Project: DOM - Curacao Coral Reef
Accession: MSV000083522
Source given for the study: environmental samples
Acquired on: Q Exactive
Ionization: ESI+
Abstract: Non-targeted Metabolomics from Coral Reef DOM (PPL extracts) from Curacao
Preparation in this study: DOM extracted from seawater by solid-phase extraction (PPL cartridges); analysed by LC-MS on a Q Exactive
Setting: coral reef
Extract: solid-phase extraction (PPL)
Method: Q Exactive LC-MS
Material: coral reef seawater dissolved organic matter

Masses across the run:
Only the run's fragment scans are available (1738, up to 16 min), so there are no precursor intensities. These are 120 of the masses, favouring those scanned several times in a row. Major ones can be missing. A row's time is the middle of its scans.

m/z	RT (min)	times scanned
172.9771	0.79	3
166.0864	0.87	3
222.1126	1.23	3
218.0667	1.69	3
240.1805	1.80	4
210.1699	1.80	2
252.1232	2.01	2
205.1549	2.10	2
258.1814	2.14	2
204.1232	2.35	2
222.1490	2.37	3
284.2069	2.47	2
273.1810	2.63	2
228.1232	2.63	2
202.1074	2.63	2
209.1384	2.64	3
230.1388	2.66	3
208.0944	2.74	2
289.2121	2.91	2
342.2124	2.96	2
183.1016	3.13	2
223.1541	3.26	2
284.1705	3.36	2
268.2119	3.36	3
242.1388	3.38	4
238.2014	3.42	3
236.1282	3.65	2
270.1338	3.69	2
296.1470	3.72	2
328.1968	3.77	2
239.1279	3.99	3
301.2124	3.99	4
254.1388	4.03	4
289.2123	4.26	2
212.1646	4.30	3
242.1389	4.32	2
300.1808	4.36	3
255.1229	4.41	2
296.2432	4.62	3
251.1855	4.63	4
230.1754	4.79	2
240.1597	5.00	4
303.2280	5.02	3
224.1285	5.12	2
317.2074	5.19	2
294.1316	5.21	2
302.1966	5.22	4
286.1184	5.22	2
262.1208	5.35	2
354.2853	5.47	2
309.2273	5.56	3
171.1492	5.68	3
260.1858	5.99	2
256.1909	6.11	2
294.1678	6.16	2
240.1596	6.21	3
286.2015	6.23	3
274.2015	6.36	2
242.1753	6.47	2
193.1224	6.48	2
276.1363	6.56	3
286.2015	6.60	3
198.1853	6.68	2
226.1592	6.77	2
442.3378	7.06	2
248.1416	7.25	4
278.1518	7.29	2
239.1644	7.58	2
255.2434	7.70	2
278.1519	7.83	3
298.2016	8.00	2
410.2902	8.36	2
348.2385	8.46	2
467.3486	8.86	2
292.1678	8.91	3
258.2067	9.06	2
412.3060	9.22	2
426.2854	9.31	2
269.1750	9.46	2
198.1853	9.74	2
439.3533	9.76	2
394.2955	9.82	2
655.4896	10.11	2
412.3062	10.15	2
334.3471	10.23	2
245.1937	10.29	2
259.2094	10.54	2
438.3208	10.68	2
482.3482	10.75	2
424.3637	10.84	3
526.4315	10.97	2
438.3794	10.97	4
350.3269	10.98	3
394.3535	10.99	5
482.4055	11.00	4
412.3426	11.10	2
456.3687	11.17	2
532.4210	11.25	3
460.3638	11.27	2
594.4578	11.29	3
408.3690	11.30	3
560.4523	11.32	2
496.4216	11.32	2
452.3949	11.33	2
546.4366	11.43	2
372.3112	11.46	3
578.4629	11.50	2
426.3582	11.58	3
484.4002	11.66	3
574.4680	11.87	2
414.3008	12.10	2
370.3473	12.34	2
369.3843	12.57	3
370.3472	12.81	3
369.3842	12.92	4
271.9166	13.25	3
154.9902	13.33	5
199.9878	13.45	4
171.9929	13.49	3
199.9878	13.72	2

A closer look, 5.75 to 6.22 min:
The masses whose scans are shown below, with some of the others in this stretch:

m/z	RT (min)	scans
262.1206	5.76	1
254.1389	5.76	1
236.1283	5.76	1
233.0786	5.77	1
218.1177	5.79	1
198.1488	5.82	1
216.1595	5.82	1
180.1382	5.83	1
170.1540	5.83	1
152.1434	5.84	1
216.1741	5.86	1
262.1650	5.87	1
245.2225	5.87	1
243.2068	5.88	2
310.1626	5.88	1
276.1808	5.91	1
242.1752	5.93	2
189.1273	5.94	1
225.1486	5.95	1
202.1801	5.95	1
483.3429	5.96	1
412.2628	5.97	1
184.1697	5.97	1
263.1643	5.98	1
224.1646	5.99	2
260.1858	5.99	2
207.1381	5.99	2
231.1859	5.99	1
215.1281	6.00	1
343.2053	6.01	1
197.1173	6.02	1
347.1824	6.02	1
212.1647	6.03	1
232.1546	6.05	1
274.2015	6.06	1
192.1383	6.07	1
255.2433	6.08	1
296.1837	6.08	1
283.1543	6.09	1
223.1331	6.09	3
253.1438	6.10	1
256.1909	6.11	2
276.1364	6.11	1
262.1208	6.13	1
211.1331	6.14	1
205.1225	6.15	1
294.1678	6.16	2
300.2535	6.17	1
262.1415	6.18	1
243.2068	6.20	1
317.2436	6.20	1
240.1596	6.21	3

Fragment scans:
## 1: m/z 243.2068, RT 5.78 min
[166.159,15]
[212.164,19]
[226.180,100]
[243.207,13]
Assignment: Ion formula C13H27N2O2+; adduct and structure open.
Ranked candidates for C13H26N2O2 [M+H]+: CNC(=O)CCCCCCCCCCC(N)=O (in silico) (13%) | not listed (87%)
Peaks: 166.159 C11H20N+ | 212.164 C12H22NO2+ | 226.180 C13H24NO2+ | 243.207 C13H27N2O2+ precursor

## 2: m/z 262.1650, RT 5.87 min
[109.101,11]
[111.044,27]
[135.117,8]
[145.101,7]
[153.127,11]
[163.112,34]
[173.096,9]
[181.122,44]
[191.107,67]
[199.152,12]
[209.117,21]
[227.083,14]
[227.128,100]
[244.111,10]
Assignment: C12H24NO5+; most likely C12H20O5 as [M+NH4]+. No structure assigned.
Peaks: 109.101 C8H13+ | 111.044 C6H7O2+ | 135.117 C10H15+ | 145.101 C11H13+ | 153.127 C10H17O+ | 163.112 C11H15O+ | 173.096 C12H13O+ | 181.122 C11H17O2+ | 191.107 C12H15O2+ | 209.117 C12H17O3+ | 227.128 C12H19O4+

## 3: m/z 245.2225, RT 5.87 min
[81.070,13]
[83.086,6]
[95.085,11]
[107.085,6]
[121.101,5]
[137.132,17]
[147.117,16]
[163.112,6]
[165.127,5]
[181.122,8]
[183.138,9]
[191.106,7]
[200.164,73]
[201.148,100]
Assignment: Precursor loses C2H7N to 200.164. Small ions: 137.132 C10H17+, 95.085 C7H11+, 83.086 C6H11+, 81.070 C6H9+.

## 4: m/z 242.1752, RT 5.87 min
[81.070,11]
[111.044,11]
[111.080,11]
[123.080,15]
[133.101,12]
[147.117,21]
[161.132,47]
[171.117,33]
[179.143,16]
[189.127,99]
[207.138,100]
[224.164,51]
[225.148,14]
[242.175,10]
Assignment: Ion formula C13H24NO3+; adduct and structure open.
Peaks: 81.070 C6H9+ | 111.044 C6H7O2+ | 111.080 C7H11O+ | 123.080 C8H11O+ | 133.101 C10H13+ | 147.117 C11H15+ | 161.132 C12H17+ | 171.117 C13H15+ | 179.143 C12H19O+ | 189.127 C13H17O+ | 207.138 C13H19O2+ | 224.164 C13H22NO2+ | 225.148 C13H21O3+ | 242.175 C13H24NO3+ precursor

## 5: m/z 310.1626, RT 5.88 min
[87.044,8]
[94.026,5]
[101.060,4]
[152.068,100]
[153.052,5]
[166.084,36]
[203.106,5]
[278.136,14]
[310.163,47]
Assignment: Best ion formula, uncertain: C14H25NNaO5+. Another ion of the same compound would help confirm this.
Peaks: 87.044 C4H7O2+ | 94.026 C3H5NNaO+ | 101.060 C5H9O2+ | 152.068 C6H11NNaO2+ | 153.052 C6H10NaO3+ | 166.084 C7H13NNaO2+ | 203.106 C13H15O2+ | 278.136 C13H21NNaO4+ | 310.163 C14H25NNaO5+ precursor

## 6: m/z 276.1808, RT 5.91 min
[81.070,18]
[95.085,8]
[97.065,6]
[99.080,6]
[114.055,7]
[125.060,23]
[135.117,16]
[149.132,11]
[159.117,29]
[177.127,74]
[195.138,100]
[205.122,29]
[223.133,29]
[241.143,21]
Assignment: Ion formula C13H26NO5+; adduct and structure open.
Peaks: 81.070 C6H9+ | 95.085 C7H11+ | 97.065 C6H9O+ | 99.080 C6H11O+ | 125.060 C7H9O2+ | 135.117 C10H15+ | 149.132 C11H17+ | 159.117 C12H15+ | 177.127 C12H17O+ | 195.138 C12H19O2+ | 205.122 C13H17O2+ | 223.133 C13H19O3+ | 241.143 C13H21O4+

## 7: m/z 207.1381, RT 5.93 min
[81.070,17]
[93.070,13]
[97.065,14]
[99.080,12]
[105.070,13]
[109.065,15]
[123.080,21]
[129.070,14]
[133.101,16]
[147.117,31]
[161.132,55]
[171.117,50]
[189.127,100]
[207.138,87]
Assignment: Ion formula C13H19O2+; adduct and structure open.
Peaks: 81.070 C6H9+ | 93.070 C7H9+ | 97.065 C6H9O+ | 99.080 C6H11O+ | 105.070 C8H9+ | 109.065 C7H9O+ | 123.080 C8H11O+ | 129.070 C10H9+ | 133.101 C10H13+ | 147.117 C11H15+ | 161.132 C12H17+ | 171.117 C13H15+ | 189.127 C13H17O+ | 207.138 C13H19O2+ precursor

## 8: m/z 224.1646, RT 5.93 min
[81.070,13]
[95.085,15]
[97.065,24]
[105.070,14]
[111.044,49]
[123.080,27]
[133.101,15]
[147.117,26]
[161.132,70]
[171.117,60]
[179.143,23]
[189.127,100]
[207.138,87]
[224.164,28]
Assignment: Ion formula C13H22NO2+; adduct and structure open.
Peaks: 81.070 C6H9+ | 95.085 C7H11+ | 97.065 C6H9O+ | 105.070 C8H9+ | 111.044 C6H7O2+ | 123.080 C8H11O+ | 133.101 C10H13+ | 147.117 C11H15+ | 161.132 C12H17+ | 171.117 C13H15+ | 179.143 C12H19O+ | 189.127 C13H17O+ | 207.138 C13H19O2+ | 224.164 C13H22NO2+ precursor

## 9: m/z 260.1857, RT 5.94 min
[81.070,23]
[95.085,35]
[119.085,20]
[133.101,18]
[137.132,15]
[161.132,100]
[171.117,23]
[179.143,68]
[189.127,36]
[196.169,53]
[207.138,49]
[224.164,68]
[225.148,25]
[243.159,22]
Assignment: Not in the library, but it fragments like a known compound (NC(CCCCCC(=O)O)CCCCC(=O)O) offset by +14.0157 = +CH2. 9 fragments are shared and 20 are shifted. That gives C13H25NO4 ([M+H]+). Treat the relationship as a lead only.
Peaks: 81.070 C6H9+ | 95.085 C7H11+ | 119.085 C9H11+ | 133.101 C10H13+ | 137.132 C10H17+ | 161.132 C12H17+ | 171.117 C13H15+ | 179.143 C12H19O+ | 189.127 C13H17O+ | 207.138 C13H19O2+ | 225.148 C13H21O3+ | 243.159 C13H23O4+

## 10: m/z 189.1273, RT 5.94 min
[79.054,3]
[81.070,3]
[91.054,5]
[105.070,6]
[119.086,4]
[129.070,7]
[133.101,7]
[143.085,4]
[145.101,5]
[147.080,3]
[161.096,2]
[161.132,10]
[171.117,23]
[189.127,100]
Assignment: Ion formula C13H17O+; adduct and structure open. Possibly formed in the source.
Peaks: 79.054 C6H7+ | 81.070 C6H9+ | 91.054 C7H7+ | 105.070 C8H9+ | 119.086 C9H11+ | 129.070 C10H9+ | 133.101 C10H13+ | 143.085 C11H11+ | 145.101 C11H13+ | 147.080 C10H11O+ | 161.096 C11H13O+ | 161.132 C12H17+ | 171.117 C13H15+ | 189.127 C13H17O+ precursor

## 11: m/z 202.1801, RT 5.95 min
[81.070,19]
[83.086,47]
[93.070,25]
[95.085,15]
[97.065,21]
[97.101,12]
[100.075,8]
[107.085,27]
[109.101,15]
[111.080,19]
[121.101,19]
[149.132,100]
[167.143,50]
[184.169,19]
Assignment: Ion formula C11H24NO2+; adduct and structure open.
Peaks: 81.070 C6H9+ | 83.086 C6H11+ | 93.070 C7H9+ | 95.085 C7H11+ | 97.065 C6H9O+ | 97.101 C7H13+ | 100.075 C5H10NO+ | 107.085 C8H11+ | 109.101 C8H13+ | 111.080 C7H11O+ | 149.132 C11H17+ | 167.143 C11H19O+ | 184.169 C11H22NO+

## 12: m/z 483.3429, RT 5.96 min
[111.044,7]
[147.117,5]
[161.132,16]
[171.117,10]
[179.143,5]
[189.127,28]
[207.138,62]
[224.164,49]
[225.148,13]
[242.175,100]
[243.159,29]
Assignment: Ion formula C26H47N2O6+; adduct and structure open.
Peaks: 111.044 C6H7O2+ | 147.117 C11H15+ | 161.132 C12H17+ | 171.117 C13H15+ | 179.143 C12H19O+ | 189.127 C13H17O+ | 207.138 C13H19O2+ | 224.164 C13H22NO2+ | 225.148 C13H21O3+ | 242.175 C13H24NO3+ | 243.159 C13H23O4+

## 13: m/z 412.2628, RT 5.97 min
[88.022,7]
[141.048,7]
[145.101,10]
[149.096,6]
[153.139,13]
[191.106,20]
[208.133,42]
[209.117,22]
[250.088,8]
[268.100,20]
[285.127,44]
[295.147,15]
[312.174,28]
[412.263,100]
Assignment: Ranked ion formulas (unconfirmed): C21H38N3O3S+ 0.57. The first would be C21H37N3O3S as [M+H]+. Under C21H38N3O3S+: fragment formulas: 312.174 C15H26N3O2S+, 295.147 C15H23N2O2S+, 285.127 C13H21N2O3S+, 268.100 C13H18NO3S+, 209.117 C12H17O3+, 208.133 C12H18NO2+, 191.106 C12H15O2+, 153.139 C9H17N2+, 149.096 C10H13O+, 145.101 C11H13+, 141.048 C6H9N2S+, 88.022 C3H6NS+.

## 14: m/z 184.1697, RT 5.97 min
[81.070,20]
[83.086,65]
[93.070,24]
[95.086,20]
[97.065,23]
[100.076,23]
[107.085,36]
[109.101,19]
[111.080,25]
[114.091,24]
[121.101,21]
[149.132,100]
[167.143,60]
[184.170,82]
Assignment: Ion formula C11H22NO+; adduct and structure open.
Peaks: 81.070 C6H9+ | 83.086 C6H11+ | 93.070 C7H9+ | 95.086 C7H11+ | 97.065 C6H9O+ | 100.076 C5H10NO+ | 107.085 C8H11+ | 109.101 C8H13+ | 111.080 C7H11O+ | 114.091 C6H12NO+ | 149.132 C11H17+ | 167.143 C11H19O+ | 184.170 C11H22NO+ precursor

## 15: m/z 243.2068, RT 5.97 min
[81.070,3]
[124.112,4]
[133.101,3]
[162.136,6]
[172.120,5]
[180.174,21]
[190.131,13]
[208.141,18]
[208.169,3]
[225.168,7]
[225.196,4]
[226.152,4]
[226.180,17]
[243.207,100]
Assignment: Best ion formula, uncertain: C13H27N2O2+.
Peaks: 81.070 C6H9+ | 124.112 C8H14N+ | 133.101 C10H13+ | 180.174 C12H22N+ | 208.169 C13H22NO+ | 225.196 C13H25N2O+ | 226.180 C13H24NO2+ | 243.207 C13H27N2O2+ precursor

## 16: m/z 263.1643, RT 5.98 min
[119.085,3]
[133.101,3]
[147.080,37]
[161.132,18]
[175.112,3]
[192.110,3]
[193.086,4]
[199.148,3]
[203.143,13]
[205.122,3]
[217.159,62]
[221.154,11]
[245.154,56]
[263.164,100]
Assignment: Level 3: related to the [M+H]+ ion of Terrecyclic Acid, C=C1C(=O)CC2C3CCC(C(=O)O)C12CC3(C)C, with +CH2 (+14.0157 Da). (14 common, 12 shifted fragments) Ion C16H23O3+, neutral C16H22O3. Reads as one more CH2 (methylated form or homolog). Treat the relationship as a lead only.
Peaks: 119.085 C9H11+ | 133.101 C10H13+ | 147.080 C10H11O+ | 161.132 C12H17+ | 175.112 C12H15O+ | 193.086 C11H13O3+ | 199.148 C15H19+ | 203.143 C14H19O+ | 217.159 C15H21O+ | 221.154 C14H21O2+ | 245.154 C16H21O2+ | 263.164 C16H23O3+ precursor

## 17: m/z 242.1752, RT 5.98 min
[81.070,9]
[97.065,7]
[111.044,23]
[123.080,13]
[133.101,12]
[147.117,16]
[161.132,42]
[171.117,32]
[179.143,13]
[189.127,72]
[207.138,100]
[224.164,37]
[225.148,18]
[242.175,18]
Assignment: Elutes with scan 9, and the two masses fit one molecule, C13H25NO4, as [M+H]+ there and [M+H-H2O]+ here. The ion is then C13H24NO3+.
Peaks: 81.070 C6H9+ | 97.065 C6H9O+ | 111.044 C6H7O2+ | 123.080 C8H11O+ | 133.101 C10H13+ | 147.117 C11H15+ | 161.132 C12H17+ | 171.117 C13H15+ | 179.143 C12H19O+ | 189.127 C13H17O+ | 207.138 C13H19O2+ | 224.164 C13H22NO2+ | 225.148 C13H21O3+ | 242.175 C13H24NO3+ precursor

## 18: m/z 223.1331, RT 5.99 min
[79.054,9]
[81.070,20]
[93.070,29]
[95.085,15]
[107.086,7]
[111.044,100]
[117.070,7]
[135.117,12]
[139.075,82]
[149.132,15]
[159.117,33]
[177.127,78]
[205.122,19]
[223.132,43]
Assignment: Ion formula C13H19O3+; adduct and structure open.
Peaks: 79.054 C6H7+ | 81.070 C6H9+ | 93.070 C7H9+ | 95.085 C7H11+ | 107.086 C8H11+ | 111.044 C6H7O2+ | 117.070 C9H9+ | 135.117 C10H15+ | 139.075 C8H11O2+ | 149.132 C11H17+ | 159.117 C12H15+ | 177.127 C12H17O+ | 205.122 C13H17O2+ | 223.132 C13H19O3+ precursor

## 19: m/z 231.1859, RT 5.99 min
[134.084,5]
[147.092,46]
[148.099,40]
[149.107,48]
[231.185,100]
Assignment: C15H23N2+; most likely C15H22N2 as [M+H]+. No structure assigned.
Peaks: 134.084 C8H10N2+• | 147.092 C9H11N2+ | 148.099 C9H12N2+• | 149.107 C9H13N2+ | 231.185 C15H23N2+ precursor

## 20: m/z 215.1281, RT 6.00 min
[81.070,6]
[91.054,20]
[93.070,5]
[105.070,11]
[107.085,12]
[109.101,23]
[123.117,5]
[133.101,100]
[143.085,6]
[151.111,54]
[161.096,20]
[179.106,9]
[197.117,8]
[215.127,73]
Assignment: Formula C11H18O4, ion [M+H]+. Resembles 2-Undecenedioic acid (O=C(O)C=CCCCCCCCC(=O)O) but not peak for peak; possibly an isomer. Compound class: Lipids and lipid-like molecules / Fatty Acyls.
Peaks: 81.070 C6H9+ | 91.054 C7H7+ | 93.070 C7H9+ | 105.070 C8H9+ | 107.085 C8H11+ | 109.101 C8H13+ | 123.117 C9H15+ | 133.101 C10H13+ | 151.111 C10H15O+ | 215.127 C11H19O4+ precursor

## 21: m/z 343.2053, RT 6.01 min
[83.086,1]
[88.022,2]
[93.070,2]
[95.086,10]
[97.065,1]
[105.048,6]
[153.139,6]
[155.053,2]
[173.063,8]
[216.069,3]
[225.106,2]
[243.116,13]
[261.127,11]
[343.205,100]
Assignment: C17H31N2O3S+; most likely C17H30N2O3S as [M+H]+. No structure assigned.
Peaks: 83.086 C6H11+ | 88.022 C3H6NS+ | 93.070 C7H9+ | 95.086 C7H11+ | 97.065 C6H9O+ | 105.048 C3H9N2S+ | 153.139 C9H17N2+ | 155.053 C8H11OS+ | 173.063 C8H13O2S+ | 216.069 C9H14NO3S+ | 225.106 C11H17N2OS+ | 243.116 C11H19N2O2S+ | 261.127 C11H21N2O3S+ | 343.205 C17H31N2O3S+ precursor

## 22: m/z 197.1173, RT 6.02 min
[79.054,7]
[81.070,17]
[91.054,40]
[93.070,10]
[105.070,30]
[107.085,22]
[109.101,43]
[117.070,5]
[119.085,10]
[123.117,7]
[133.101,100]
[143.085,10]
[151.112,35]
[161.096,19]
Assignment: Elutes with scan 20, and together they fit one molecule, C11H18O4, as [M+H]+ there and [M+H-H2O]+ here. The ion is then C11H17O3+.
Ranked candidates for C11H16O3 [M+H]+: Loliolide, CC1(C)CC(O)CC2(C)OC(=O)C=C12 (14%) | 1-oxacyclododec-9-ene-2,12-dione, O=C1CC=CCCCCCCC(=O)O1 (4%) | not listed (82%)
Peaks: 79.054 C6H7+ | 81.070 C6H9+ | 91.054 C7H7+ | 93.070 C7H9+ | 105.070 C8H9+ | 107.085 C8H11+ | 109.101 C8H13+ | 117.070 C9H9+ | 119.085 C9H11+ | 123.117 C9H15+ | 133.101 C10H13+ | 143.085 C11H11+ | 151.112 C10H15O+ | 161.096 C11H13O+

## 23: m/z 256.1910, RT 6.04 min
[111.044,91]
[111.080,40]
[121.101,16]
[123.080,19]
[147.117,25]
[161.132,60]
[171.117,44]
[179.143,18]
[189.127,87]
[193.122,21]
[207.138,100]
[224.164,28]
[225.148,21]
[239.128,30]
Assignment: Ion formula C14H26NO3+; adduct and structure open.
Peaks: 111.044 C6H7O2+ | 111.080 C7H11O+ | 123.080 C8H11O+ | 147.117 C11H15+ | 161.132 C12H17+ | 171.117 C13H15+ | 179.143 C12H19O+ | 189.127 C13H17O+ | 193.122 C12H17O2+ | 207.138 C13H19O2+ | 224.164 C13H22NO2+ | 225.148 C13H21O3+

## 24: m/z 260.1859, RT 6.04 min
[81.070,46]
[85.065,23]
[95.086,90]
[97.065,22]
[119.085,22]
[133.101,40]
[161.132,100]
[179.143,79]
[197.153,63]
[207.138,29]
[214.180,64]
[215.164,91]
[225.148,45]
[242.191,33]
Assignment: Ion formula C13H26NO4+; adduct and structure open.
Peaks: 81.070 C6H9+ | 85.065 C5H9O+ | 95.086 C7H11+ | 97.065 C6H9O+ | 119.085 C9H11+ | 133.101 C10H13+ | 161.132 C12H17+ | 179.143 C12H19O+ | 197.153 C12H21O2+ | 207.138 C13H19O2+ | 214.180 C12H24NO2+ | 215.164 C12H23O3+ | 225.148 C13H21O3+

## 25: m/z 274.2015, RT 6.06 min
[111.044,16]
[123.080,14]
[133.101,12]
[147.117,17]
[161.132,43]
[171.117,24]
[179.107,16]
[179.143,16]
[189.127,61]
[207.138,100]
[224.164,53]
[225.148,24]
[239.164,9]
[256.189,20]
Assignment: Ion formula C14H28NO4+; adduct and structure open.
Peaks: 111.044 C6H7O2+ | 123.080 C8H11O+ | 133.101 C10H13+ | 147.117 C11H15+ | 161.132 C12H17+ | 171.117 C13H15+ | 179.107 C11H15O2+ | 179.143 C12H19O+ | 189.127 C13H17O+ | 207.138 C13H19O2+ | 224.164 C13H22NO2+ | 225.148 C13H21O3+ | 239.164 C14H23O3+

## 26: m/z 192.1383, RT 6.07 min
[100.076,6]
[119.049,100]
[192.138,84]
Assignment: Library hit: DEET; C12H17NO; [M+H]+; c1cc(C)cc(C(=O)N(CC)CC)c1. Belongs to Benzene and substituted derivatives.
Peaks: 100.076 C5H10NO+ | 119.049 C8H7O+ | 192.138 C12H18NO+ precursor

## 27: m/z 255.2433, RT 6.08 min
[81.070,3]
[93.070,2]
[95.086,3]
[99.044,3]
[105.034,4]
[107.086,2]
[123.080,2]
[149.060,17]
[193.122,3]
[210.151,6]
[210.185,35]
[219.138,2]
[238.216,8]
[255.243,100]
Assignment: C15H31N2O+; most likely C15H30N2O as [M+H]+. No structure assigned.
Peaks: 81.070 C6H9+ | 93.070 C7H9+ | 95.086 C7H11+ | 107.086 C8H11+ | 123.080 C8H11O+ | 210.185 C13H24NO+ | 238.216 C15H28NO+ | 255.243 C15H31N2O+ precursor

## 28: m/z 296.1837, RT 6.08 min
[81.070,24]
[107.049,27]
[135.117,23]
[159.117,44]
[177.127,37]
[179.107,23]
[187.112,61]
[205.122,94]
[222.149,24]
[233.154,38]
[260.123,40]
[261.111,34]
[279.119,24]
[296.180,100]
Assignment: Small ions: 135.117 C10H15+, 107.049 C7H7O+, 81.070 C6H9+.

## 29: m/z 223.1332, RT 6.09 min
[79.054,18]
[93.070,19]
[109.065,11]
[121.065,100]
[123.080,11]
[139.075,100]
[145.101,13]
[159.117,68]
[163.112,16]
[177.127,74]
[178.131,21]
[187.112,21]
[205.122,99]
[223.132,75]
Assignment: Ion formula C13H19O3+; adduct and structure open.
Peaks: 79.054 C6H7+ | 93.070 C7H9+ | 109.065 C7H9O+ | 121.065 C8H9O+ | 123.080 C8H11O+ | 139.075 C8H11O2+ | 145.101 C11H13+ | 159.117 C12H15+ | 163.112 C11H15O+ | 177.127 C12H17O+ | 187.112 C13H15O+ | 205.122 C13H17O2+ | 223.132 C13H19O3+ precursor

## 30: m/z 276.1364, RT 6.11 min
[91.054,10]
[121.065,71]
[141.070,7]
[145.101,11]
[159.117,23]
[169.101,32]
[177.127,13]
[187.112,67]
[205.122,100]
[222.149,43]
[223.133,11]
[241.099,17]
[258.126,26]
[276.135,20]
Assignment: Precursor loses H2O to 258.126, H2O + NH3 to 241.099. Ranked ion formulas (unconfirmed): C12H23NO4P+ 0.80. The first would be C12H22NO4P as [M+H]+. Under C12H23NO4P+: fragment formulas: 258.126 C12H21NO3P+, 241.099 C12H18O3P+, 177.127 C12H17O+, 145.101 C11H13+, 141.070 C11H9+, 121.065 C8H9O+, 91.054 C7H7+.

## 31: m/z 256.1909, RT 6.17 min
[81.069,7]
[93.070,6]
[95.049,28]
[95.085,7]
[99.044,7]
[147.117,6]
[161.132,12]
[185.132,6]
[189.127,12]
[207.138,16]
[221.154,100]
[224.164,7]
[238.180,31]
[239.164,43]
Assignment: Ion formula C14H26NO3+; adduct and structure open.
Peaks: 81.069 C6H9+ | 93.070 C7H9+ | 95.049 C6H7O+ | 95.085 C7H11+ | 99.044 C5H7O2+ | 147.117 C11H15+ | 161.132 C12H17+ | 185.132 C14H17+ | 189.127 C13H17O+ | 207.138 C13H19O2+ | 221.154 C14H21O2+ | 224.164 C13H22NO2+ | 238.180 C14H24NO2+ | 239.164 C14H23O3+

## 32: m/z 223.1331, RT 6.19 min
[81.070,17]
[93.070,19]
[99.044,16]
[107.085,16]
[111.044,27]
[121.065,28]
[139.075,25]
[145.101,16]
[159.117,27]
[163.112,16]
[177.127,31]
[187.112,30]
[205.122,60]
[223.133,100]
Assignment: Ion formula C13H19O3+; adduct and structure open.
Peaks: 81.070 C6H9+ | 93.070 C7H9+ | 99.044 C5H7O2+ | 107.085 C8H11+ | 111.044 C6H7O2+ | 121.065 C8H9O+ | 139.075 C8H11O2+ | 145.101 C11H13+ | 159.117 C12H15+ | 163.112 C11H15O+ | 177.127 C12H17O+ | 187.112 C13H15O+ | 205.122 C13H17O2+ | 223.133 C13H19O3+ precursor

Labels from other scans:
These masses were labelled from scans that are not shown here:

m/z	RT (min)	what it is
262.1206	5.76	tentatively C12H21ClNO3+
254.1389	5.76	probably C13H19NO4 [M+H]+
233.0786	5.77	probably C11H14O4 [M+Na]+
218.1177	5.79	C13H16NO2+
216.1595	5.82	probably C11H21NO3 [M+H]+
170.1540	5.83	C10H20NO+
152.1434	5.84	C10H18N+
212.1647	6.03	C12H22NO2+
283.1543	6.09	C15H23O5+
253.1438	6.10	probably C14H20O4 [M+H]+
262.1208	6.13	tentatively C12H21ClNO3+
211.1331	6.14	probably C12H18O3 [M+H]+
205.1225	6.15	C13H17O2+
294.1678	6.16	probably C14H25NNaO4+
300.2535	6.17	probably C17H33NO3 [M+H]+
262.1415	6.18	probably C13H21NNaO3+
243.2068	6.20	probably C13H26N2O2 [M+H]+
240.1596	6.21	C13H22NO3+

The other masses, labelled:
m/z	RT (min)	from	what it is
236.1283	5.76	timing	probably [M+H-H2O]+ of the molecule that gives 254.1389 (C13H19NO4)
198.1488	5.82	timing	probably [M+H-H2O]+ of the molecule that gives 216.1595 (C11H21NO3)
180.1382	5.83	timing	probably [M+H-2H2O]+ of the molecule that gives 216.1595 (C11H21NO3)
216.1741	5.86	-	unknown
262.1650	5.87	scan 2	probably C12H20O5 [M+NH4]+
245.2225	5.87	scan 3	unknown
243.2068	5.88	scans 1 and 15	C13H27N2O2+
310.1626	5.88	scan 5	tentatively C14H25NNaO5+
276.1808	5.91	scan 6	C13H26NO5+
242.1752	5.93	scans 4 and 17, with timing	probably [M+H-H2O]+ of the molecule that gives 260.1858 (C13H25NO4)
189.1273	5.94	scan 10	C13H17O+
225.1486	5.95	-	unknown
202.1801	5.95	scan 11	C11H24NO2+
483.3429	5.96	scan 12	C26H47N2O6+
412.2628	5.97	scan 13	unknown
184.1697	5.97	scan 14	C11H22NO+
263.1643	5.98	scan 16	probably C16H22O3 [M+H]+
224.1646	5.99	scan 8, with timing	probably [M+H-2H2O]+ of the molecule that gives 260.1858 (C13H25NO4)
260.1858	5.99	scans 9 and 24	probably C13H25NO4 [M+H]+
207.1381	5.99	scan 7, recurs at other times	C13H19O2+ (perhaps background, or a peak's tail)
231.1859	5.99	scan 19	probably C15H22N2 [M+H]+
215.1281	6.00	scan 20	tentatively 2-Undecenedioic acid or an isomer, C11H18O4 [M+H]+
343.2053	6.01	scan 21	probably C17H30N2O3S [M+H]+
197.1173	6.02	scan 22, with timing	probably [M+H-H2O]+ of the molecule that gives 215.1281 (tentatively 2-Undecenedioic acid or an isomer)
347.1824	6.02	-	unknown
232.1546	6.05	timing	probably [M+NH4]+ of the molecule that gives 215.1281 (tentatively 2-Undecenedioic acid or an isomer)
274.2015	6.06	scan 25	C14H28NO4+
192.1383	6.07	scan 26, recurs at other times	putatively DEET, C12H17NO [M+H]+ (perhaps background, or a peak's tail)
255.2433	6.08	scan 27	probably C15H30N2O [M+H]+
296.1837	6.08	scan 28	unknown
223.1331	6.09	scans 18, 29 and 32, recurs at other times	C13H19O3+ (perhaps background, or a peak's tail)
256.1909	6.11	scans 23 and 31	C14H26NO3+
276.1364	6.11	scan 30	unknown
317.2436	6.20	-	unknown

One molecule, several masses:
- At 5.76 min, 2 masses probably come from one molecule, C13H19NO4: 254.1389 [M+H]+ and 236.1283 [M+H-H2O]+.
- At 5.82 min, 3 masses probably come from one molecule, C11H21NO3: 216.1595 [M+H]+, 198.1488 [M+H-H2O]+ and 180.1382 [M+H-2H2O]+.
- At 5.99 min, 3 masses probably come from one molecule, C13H25NO4: 260.1858 [M+H]+, 242.1752 [M+H-H2O]+ and 224.1646 [M+H-2H2O]+.
- At 6.00 min, 3 masses probably come from one molecule, tentatively 2-Undecenedioic acid or an isomer (C11H18O4): 215.1281 [M+H]+, 232.1546 [M+NH4]+ and 197.1173 [M+H-H2O]+.